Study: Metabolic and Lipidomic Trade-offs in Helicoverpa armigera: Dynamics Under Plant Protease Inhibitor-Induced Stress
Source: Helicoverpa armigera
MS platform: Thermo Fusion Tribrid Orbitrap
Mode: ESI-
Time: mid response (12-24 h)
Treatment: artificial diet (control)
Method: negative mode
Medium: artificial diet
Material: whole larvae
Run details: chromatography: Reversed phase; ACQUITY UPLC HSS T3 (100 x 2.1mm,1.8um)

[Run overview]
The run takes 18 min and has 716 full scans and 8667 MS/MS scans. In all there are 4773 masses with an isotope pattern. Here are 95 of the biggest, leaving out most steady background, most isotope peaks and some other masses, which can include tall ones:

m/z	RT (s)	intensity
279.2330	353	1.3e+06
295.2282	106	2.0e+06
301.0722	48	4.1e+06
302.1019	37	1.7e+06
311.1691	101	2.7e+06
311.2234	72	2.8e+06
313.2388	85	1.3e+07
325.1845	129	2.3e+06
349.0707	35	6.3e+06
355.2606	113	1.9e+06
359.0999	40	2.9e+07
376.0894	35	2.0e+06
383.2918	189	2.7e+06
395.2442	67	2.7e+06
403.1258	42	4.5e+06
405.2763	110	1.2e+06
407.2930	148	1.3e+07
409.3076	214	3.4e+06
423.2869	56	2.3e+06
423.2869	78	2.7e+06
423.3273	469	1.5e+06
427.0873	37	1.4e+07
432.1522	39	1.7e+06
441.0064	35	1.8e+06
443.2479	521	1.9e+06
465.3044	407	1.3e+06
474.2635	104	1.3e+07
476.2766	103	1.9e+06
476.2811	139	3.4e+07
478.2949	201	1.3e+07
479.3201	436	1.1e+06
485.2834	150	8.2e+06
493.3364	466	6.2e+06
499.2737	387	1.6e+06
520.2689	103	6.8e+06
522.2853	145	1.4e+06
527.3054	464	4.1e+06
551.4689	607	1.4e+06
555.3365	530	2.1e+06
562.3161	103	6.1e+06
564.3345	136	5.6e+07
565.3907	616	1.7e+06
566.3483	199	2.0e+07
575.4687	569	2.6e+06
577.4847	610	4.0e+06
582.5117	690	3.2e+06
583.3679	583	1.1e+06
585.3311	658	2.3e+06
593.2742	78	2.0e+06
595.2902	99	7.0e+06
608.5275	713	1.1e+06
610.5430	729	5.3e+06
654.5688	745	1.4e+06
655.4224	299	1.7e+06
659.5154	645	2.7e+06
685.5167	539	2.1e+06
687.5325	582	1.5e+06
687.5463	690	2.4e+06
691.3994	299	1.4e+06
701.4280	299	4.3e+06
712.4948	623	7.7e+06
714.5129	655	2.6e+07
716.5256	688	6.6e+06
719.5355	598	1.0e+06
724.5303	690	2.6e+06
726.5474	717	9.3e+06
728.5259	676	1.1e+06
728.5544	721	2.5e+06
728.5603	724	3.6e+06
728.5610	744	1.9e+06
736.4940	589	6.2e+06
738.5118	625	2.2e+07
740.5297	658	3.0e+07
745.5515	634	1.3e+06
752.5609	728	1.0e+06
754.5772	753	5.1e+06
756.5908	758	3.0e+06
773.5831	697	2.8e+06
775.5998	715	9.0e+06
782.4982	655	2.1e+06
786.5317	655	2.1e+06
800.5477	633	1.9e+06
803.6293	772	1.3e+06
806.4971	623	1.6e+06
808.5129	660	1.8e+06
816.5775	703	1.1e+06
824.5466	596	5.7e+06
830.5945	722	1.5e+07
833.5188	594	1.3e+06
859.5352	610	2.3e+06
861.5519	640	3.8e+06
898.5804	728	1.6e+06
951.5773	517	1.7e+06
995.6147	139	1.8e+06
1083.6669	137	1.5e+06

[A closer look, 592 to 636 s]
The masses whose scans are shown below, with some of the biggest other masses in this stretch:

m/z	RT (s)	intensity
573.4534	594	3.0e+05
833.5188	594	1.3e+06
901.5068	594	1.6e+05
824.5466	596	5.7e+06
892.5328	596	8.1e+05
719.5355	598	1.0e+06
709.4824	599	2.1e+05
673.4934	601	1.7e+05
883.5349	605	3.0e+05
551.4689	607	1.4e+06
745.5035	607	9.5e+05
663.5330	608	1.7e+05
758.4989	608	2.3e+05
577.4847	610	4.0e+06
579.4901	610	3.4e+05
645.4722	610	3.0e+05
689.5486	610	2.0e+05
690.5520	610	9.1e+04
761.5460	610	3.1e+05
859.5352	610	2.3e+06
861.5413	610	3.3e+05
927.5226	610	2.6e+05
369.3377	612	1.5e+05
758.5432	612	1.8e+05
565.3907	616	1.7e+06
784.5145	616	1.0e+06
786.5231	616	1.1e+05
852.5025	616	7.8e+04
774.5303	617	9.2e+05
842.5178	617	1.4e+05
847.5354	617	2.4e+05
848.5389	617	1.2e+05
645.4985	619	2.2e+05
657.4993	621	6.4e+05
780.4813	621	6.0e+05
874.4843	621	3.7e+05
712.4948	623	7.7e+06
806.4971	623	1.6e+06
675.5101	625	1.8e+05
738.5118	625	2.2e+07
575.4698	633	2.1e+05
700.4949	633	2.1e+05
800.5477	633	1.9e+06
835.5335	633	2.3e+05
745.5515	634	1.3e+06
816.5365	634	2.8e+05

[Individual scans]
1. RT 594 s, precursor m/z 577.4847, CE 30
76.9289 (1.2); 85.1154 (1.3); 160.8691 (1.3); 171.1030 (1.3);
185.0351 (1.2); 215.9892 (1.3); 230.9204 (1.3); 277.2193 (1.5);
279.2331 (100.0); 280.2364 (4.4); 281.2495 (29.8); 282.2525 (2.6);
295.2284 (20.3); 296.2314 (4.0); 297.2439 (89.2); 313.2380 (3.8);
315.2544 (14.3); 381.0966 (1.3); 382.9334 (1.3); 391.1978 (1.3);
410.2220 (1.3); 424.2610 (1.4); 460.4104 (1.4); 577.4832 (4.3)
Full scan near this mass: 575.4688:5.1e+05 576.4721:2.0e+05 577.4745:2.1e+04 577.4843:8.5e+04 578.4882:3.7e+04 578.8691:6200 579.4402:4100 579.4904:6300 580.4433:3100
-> Ion formula C36H65O5-; adduct and structure open. Confidence 1.00. Likely class: Fatty Acyls.
Fragment ions:
  279.2331 C18H31O2-
  281.2495 C18H33O2-
  295.2284 C18H31O3-
  297.2439 C18H33O3-
  315.2544 C18H35O4-
  577.4832 C36H65O5- precursor

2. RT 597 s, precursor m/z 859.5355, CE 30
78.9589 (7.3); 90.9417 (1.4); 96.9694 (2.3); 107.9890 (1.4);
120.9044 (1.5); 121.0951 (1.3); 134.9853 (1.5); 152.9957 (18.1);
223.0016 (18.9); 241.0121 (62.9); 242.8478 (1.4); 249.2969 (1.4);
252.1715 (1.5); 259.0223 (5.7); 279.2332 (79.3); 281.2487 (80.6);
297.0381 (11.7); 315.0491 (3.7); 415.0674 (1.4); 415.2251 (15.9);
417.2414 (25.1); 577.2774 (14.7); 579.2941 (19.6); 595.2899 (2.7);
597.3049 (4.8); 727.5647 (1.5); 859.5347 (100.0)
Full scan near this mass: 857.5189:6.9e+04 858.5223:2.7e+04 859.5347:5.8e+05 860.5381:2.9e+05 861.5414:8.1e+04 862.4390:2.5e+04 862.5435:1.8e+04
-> Level 3: PI 18:1_18:2 | C45H81O13P | [M-H]-. Double-bond positions are not determined.
Fragment ions:
  78.9589 O3P-
  152.9957 C3H6O5P-
  223.0016 C6H8O7P-
  241.0121 C6H10O8P-
  259.0223 C6H12O9P-
  279.2332 C18H31O2-
  281.2487 C18H33O2-
  297.0381 C9H14O9P-
  315.0491 C9H16O10P-
  415.2251 C21H36O6P-
  577.2774 C27H46O11P-
  579.2941 C27H48O11P-
  597.3049 C27H50O12P-
  859.5347 C45H80O13P- precursor

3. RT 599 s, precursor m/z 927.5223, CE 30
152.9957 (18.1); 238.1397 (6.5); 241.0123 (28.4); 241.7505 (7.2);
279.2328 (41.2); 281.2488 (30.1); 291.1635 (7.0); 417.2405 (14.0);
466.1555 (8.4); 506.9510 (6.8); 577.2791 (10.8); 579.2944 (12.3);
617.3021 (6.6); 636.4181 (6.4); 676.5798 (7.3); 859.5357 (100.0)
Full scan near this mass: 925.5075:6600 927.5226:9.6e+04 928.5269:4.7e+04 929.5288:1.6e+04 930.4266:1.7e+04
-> Elutes with scan 2, and the two masses fit one molecule, C45H81O13P, as [M-H]- there and [M-H+HCOONa]- here. [M-H+HCOONa]- of PI 36:3, C45H81O13P. This ion alone may not settle the call. Confidence 0.93.
Fragment ions:
  279.2328 C18H31O2-
  281.2488 C18H33O2-

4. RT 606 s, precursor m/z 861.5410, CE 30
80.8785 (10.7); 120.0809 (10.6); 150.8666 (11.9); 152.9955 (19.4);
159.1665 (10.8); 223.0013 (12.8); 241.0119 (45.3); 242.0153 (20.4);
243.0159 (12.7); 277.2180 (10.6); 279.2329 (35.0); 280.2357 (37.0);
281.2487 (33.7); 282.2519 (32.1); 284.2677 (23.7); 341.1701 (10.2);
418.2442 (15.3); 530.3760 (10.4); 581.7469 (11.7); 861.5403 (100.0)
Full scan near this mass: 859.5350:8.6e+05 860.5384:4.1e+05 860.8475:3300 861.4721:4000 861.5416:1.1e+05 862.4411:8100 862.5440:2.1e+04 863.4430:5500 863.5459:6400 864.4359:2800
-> [M-H]- of PI 36:3, C45H81O13P. What was isolated is the M+2 isotope of that ion. Confidence 0.90.

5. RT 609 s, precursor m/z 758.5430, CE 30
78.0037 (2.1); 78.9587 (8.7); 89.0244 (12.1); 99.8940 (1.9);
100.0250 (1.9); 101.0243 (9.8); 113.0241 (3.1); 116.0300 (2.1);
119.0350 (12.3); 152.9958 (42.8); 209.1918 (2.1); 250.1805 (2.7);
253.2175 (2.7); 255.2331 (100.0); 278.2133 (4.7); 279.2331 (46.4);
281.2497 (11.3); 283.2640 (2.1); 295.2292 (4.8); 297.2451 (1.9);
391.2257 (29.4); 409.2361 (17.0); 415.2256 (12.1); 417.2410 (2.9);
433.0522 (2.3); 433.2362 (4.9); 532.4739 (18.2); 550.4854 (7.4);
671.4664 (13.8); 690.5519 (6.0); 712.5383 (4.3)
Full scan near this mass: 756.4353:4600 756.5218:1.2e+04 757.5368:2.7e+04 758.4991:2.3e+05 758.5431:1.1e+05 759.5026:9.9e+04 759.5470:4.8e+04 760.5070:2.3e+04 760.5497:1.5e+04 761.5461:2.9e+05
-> Ion formula C41H76NO11-; adduct and structure open. Confidence 0.92.
Fragment ions:
  89.0244 C3H5O3-
  101.0243 C4H5O3-
  119.0350 C4H7O4-
  255.2331 C16H31O2-
  278.2133 C17H28NO2-
  279.2331 C18H31O2-
  281.2497 C18H33O2-
  295.2292 C18H31O3-
  532.4739 C34H62NO3-
  550.4854 C34H64NO4-
  712.5383 C40H74NO9- (CH2O2 lost)

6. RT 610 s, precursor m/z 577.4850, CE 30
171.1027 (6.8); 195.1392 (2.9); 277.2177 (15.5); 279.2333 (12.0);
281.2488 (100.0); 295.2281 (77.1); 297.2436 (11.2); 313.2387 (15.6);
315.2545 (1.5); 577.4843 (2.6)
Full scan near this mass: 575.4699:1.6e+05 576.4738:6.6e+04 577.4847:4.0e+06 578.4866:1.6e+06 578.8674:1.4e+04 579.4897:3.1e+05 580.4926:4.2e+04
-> Ion formula C36H65O5-; adduct and structure open. Confidence 1.00.
Fragment ions:
  171.1027 C9H15O3-
  277.2177 C18H29O2-
  279.2333 C18H31O2-
  281.2488 C18H33O2-
  295.2281 C18H31O3-
  297.2436 C18H33O3-
  313.2387 C18H33O4-
  577.4843 C36H65O5- precursor

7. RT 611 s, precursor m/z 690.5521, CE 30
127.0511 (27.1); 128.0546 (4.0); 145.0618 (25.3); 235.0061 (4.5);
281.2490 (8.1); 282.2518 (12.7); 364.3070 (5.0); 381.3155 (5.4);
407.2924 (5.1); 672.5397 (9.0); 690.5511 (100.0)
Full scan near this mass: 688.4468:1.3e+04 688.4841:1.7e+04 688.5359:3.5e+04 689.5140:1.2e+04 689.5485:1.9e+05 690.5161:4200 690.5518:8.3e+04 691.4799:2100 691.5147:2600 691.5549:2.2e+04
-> Ion C41H73N2O6-, likely [M-H]- of C41H74N2O6; structure open. What was isolated is the M+1 isotope of that ion. Confidence 0.82.

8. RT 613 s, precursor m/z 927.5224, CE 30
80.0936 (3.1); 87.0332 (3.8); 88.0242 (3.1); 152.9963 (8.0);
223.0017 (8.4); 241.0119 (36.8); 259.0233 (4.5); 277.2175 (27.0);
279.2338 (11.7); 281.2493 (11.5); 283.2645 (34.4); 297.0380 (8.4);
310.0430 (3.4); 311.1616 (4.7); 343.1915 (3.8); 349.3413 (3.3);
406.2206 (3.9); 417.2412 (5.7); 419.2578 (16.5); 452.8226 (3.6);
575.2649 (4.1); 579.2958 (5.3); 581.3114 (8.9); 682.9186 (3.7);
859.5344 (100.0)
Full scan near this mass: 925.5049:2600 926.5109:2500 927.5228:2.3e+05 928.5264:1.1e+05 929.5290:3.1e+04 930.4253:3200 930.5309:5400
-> This mass peaks at the same time as that of scan 2, and the two masses fit one molecule, C45H81O13P, as [M-H]- there and [M-H+HCOONa]- here. [M-H+HCOONa]- of PI 36:3, C45H81O13P. This ion alone may not settle the call. Confidence 0.92.
Fragment ions:
  277.2175 C18H29O2-
  279.2338 C18H31O2-
  281.2493 C18H33O2-
  283.2645 C18H35O2-
  575.2649 C27H44O11P-
  579.2958 C27H48O11P-
  581.3114 C27H50O11P-

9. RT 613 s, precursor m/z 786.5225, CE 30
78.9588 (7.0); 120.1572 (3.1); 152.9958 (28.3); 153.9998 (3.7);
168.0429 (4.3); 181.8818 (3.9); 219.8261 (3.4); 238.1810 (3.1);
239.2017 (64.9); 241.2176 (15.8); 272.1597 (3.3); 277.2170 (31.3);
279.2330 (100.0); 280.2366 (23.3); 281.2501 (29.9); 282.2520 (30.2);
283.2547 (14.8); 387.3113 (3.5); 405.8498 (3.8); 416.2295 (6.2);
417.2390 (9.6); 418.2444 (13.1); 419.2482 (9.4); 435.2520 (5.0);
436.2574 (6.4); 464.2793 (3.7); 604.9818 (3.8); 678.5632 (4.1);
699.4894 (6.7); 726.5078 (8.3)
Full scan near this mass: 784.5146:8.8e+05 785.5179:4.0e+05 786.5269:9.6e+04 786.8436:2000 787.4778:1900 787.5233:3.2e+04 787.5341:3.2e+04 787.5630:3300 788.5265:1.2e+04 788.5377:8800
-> Best ion formula, uncertain: C42H75NO10P-. What was isolated is the M+2 isotope of that ion. Confidence 0.53.

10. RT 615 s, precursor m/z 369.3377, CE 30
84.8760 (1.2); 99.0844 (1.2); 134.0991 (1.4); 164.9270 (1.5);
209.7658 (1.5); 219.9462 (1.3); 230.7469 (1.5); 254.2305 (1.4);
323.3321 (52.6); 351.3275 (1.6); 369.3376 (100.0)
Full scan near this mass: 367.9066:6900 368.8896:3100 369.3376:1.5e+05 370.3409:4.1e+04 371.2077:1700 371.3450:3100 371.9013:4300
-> Ion formula C23H45O3-; adduct and structure open. This scan alone may not settle the call. Confidence 0.97.
Fragment ions:
  323.3321 C22H43O- (CH2O2 lost)
  369.3376 C23H45O3- precursor

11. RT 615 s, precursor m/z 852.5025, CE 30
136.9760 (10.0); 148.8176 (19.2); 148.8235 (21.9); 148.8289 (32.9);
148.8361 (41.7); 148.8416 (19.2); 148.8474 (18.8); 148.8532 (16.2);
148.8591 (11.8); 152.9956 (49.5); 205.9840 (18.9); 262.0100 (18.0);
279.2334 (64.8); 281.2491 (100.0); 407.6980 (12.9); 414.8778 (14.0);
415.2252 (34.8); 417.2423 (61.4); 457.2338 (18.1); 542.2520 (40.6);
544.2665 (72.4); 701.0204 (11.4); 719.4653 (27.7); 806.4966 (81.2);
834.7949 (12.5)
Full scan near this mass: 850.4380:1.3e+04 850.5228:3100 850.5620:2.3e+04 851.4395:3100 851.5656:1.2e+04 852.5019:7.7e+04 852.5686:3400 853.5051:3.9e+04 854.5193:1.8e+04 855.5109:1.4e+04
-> Ion formula C45H75NO12P-; adduct and structure open. Confidence 0.90.
Fragment ions:
  152.9956 C3H6O5P-
  279.2334 C18H31O2-
  281.2491 C18H33O2-
  415.2252 C21H36O6P-
  457.2338 C23H38O7P-
  542.2520 C26H41NO9P-
  544.2665 C26H43NO9P-
  719.4653 C41H68O8P-
  806.4966 C44H73NO10P- (CH2O2 lost)

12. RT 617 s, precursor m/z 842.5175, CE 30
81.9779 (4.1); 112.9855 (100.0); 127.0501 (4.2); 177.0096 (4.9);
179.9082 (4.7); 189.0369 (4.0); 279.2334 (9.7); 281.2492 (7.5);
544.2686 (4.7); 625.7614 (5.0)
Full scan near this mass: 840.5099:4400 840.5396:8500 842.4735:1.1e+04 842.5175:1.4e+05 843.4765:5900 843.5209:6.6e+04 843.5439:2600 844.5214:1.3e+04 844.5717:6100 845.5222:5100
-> Ion formula C42H78NNaO12P-; adduct and structure open. This ion alone may not settle the call. Confidence 0.91.
Fragment ions:
  112.9855 C2H2NaO4-
  279.2334 C18H31O2-
  281.2492 C18H33O2-

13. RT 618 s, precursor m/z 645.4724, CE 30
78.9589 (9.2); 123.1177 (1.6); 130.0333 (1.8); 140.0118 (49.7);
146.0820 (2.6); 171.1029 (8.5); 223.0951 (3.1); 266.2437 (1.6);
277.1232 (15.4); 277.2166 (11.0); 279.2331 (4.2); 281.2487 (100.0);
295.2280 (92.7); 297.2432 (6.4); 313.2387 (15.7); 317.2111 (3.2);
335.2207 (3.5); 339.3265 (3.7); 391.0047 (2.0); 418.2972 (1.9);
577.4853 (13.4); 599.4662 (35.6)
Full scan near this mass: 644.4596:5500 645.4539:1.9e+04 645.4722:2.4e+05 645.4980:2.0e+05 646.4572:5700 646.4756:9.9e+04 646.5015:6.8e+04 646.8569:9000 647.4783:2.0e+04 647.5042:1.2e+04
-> Ion formula C37H66NaO7-; adduct and structure open. This ion alone may not settle the call. Confidence 0.98.
Fragment ions:
  140.0118 C6H4O4-•
  171.1029 C9H15O3-
  279.2331 C18H31O2-
  281.2487 C18H33O2-
  295.2280 C18H31O3-
  297.2432 C18H33O3-
  313.2387 C18H33O4-
  577.4853 C36H65O5- (CHNaO2 lost)
  599.4662 C36H64NaO5- (CH2O2 lost)

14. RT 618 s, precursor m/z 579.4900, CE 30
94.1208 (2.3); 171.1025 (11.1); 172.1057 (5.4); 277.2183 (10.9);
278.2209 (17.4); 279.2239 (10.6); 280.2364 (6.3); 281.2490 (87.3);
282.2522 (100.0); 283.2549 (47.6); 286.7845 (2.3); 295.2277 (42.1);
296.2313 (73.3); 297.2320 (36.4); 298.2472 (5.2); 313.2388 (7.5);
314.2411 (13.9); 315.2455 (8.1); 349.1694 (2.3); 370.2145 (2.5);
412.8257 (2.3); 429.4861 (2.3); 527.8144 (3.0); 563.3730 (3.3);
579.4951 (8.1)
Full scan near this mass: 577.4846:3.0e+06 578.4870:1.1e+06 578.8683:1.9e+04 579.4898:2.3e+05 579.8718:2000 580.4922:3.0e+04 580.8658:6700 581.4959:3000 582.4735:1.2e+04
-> Best ion formula, uncertain: C36H65O5-. What was isolated is the M+2 isotope of that ion.

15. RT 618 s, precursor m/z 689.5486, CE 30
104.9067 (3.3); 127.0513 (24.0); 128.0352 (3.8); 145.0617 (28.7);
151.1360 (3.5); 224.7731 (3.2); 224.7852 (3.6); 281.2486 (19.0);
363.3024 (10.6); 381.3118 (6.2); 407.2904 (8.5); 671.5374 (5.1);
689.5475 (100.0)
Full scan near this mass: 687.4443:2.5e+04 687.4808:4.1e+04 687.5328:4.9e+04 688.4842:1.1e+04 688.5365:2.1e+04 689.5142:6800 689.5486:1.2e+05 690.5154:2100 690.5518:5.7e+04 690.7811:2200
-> Best ion formula, uncertain: C41H73N2O6-. Confidence 0.89. Likely class: Carboxylic acids and derivatives.
Fragment ions:
  127.0513 C5H7N2O2-
  128.0352 C5H6NO3-
  145.0617 C5H9N2O3-
  281.2486 C18H33O2-
  363.3024 C22H39N2O2-
  381.3118 C22H41N2O3-
  407.2904 C23H39N2O4-
  671.5374 C41H71N2O5- (H2O lost)
  689.5475 C41H73N2O6- precursor

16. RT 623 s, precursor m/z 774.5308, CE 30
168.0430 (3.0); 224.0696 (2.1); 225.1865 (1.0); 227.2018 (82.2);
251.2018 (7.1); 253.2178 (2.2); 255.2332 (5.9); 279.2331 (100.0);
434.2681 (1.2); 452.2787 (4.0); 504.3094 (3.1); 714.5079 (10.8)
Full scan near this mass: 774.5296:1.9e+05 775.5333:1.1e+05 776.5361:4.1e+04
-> PC 14:0_18:2, C40H76NO8P, [M+HCOO]-; phosphatidylcholine by its class-specific fragments.
Fragment ions:
  227.2018 C14H27O2-
  251.2018 C16H27O2-
  255.2332 C16H31O2-
  279.2331 C18H31O2-
  452.2787 C21H43NO7P-
  714.5079 C39H73NO8P- (C2H4O2 lost)

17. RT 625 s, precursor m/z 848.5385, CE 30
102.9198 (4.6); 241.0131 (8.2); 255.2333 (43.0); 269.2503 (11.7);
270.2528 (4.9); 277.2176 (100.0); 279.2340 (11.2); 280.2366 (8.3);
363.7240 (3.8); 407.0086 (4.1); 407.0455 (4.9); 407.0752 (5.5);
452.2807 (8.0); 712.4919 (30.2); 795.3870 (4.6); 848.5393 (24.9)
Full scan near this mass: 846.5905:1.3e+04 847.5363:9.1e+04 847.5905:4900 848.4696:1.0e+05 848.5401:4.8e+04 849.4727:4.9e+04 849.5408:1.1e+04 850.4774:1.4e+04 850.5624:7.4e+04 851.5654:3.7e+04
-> [M-H]- of PI 35:2, C44H81O13P. What was isolated is the M+1 isotope of that ion. Confidence 0.92. The spectrum may be mixed.

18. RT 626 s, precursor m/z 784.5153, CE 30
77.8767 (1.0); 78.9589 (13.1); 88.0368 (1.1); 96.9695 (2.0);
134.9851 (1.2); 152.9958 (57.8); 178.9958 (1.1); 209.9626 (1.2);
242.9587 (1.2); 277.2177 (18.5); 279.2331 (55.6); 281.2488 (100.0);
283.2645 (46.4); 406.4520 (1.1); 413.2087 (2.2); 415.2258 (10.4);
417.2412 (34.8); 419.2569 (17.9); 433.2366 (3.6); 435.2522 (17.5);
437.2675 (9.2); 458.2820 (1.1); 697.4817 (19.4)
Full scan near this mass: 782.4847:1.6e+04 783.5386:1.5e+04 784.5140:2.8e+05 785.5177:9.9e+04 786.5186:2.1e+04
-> Lipid: PS 18:1_18:2 (C42H76NO10P, [M-H]-).
Fragment ions:
  78.9589 O3P-
  152.9958 C3H6O5P-
  277.2177 C18H29O2-
  279.2331 C18H31O2-
  281.2488 C18H33O2-
  283.2645 C18H35O2-
  417.2412 C21H38O6P-
  435.2522 C21H40O7P-
  437.2675 C21H42O7P-
  697.4817 C39H70O8P- (C3H5NO2 lost)

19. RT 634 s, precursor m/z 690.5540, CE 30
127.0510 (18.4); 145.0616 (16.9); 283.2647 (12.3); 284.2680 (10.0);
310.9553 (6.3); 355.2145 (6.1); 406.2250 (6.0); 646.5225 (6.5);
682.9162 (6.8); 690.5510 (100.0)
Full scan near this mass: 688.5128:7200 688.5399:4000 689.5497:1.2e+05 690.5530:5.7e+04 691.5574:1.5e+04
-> Ion C41H73N2O6-, likely [M-H]- of C41H74N2O6; structure open. Confidence 0.77. Likely class: Carboxylic acids and derivatives. What was isolated is the M+1 isotope of that ion.

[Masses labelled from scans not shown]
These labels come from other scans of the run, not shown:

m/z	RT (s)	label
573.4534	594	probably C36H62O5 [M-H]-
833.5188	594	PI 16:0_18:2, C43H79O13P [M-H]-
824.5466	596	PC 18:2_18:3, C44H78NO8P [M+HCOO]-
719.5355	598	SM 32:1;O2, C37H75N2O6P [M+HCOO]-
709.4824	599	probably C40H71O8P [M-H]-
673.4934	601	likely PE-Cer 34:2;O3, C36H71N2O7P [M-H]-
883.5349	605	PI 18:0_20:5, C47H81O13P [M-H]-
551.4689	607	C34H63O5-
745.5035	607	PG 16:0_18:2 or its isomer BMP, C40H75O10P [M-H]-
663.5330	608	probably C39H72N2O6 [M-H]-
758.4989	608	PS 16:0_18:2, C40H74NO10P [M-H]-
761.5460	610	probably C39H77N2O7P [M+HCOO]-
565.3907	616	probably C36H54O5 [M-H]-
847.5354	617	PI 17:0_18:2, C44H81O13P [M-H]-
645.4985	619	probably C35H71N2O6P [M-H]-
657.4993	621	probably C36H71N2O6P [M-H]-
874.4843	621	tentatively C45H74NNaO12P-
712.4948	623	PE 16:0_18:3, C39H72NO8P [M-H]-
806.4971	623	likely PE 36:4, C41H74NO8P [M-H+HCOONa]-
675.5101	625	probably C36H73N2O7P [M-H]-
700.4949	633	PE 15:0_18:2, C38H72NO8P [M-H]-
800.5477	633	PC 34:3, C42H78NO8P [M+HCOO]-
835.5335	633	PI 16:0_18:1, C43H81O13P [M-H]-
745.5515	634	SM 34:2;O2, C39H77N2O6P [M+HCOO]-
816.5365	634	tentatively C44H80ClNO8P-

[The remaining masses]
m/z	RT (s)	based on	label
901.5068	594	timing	probably [M-H+HCOONa]- of the molecule that gives 833.5188 (PI 16:0_18:2)
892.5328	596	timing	probably [M+HCOO+HCOONa]- of the molecule that gives 824.5466 (PC 18:2_18:3)
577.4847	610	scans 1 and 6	C36H65O5-
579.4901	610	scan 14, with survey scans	probably an isotope peak of 577.4847
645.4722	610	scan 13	probably C37H66NaO7-
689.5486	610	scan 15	tentatively C41H73N2O6-
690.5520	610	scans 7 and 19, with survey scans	probably an isotope peak of 689.5486
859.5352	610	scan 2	PI 18:1_18:2, C45H81O13P [M-H]-
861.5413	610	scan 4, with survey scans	probably an isotope peak of 859.5352
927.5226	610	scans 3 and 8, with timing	probably [M-H+HCOONa]- of the molecule that gives 859.5352 (PI 18:1_18:2)
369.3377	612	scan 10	probably C23H45O3-
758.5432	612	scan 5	C41H76NO11-
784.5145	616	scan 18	PS 18:1_18:2, C42H76NO10P [M-H]-
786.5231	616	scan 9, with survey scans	probably an isotope peak of 784.5145
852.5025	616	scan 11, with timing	C45H75NO12P-, though it may just be [M-H+HCOONa]- of the molecule that gives 784.5145 (PS 18:1_18:2)
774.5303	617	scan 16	PC 14:0_18:2, C40H76NO8P [M+HCOO]-
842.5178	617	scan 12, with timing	probably [M+HCOO+HCOONa]- of the molecule that gives 774.5303 (PC 14:0_18:2)
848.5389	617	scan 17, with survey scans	probably an isotope peak of 847.5354
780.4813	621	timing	probably [M-H+HCOONa]- of the molecule that gives 712.4948 (PE 16:0_18:3)
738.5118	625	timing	probably [M-H]- of the molecule that gives 806.4971 (likely PE 36:4)
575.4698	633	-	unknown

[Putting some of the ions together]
- At 594 s, 2 masses probably come from one molecule, PI 16:0_18:2 (C43H79O13P): 833.5188 [M-H]- and 901.5068 [M-H+HCOONa]-.
- At 596 s, 2 masses probably come from one molecule, PC 18:2_18:3 (C44H78NO8P): 824.5466 [M+HCOO]- and 892.5328 [M+HCOO+HCOONa]-.
- At 610 s, 2 masses probably come from one molecule, PI 18:1_18:2 (C45H81O13P): 859.5352 [M-H]- and 927.5226 [M-H+HCOONa]-.
- At 617 s, 2 masses probably come from one molecule, PC 14:0_18:2 (C40H76NO8P): 774.5303 [M+HCOO]- and 842.5178 [M+HCOO+HCOONa]-.
- At 623 s, 2 masses probably come from one molecule, PE 16:0_18:3 (C39H72NO8P): 712.4948 [M-H]- and 780.4813 [M-H+HCOONa]-.
- At 623 s, 2 masses probably come from one molecule, likely PE 36:4 (C41H74NO8P): 806.4971 [M-H+HCOONa]- and 738.5118 [M-H]-.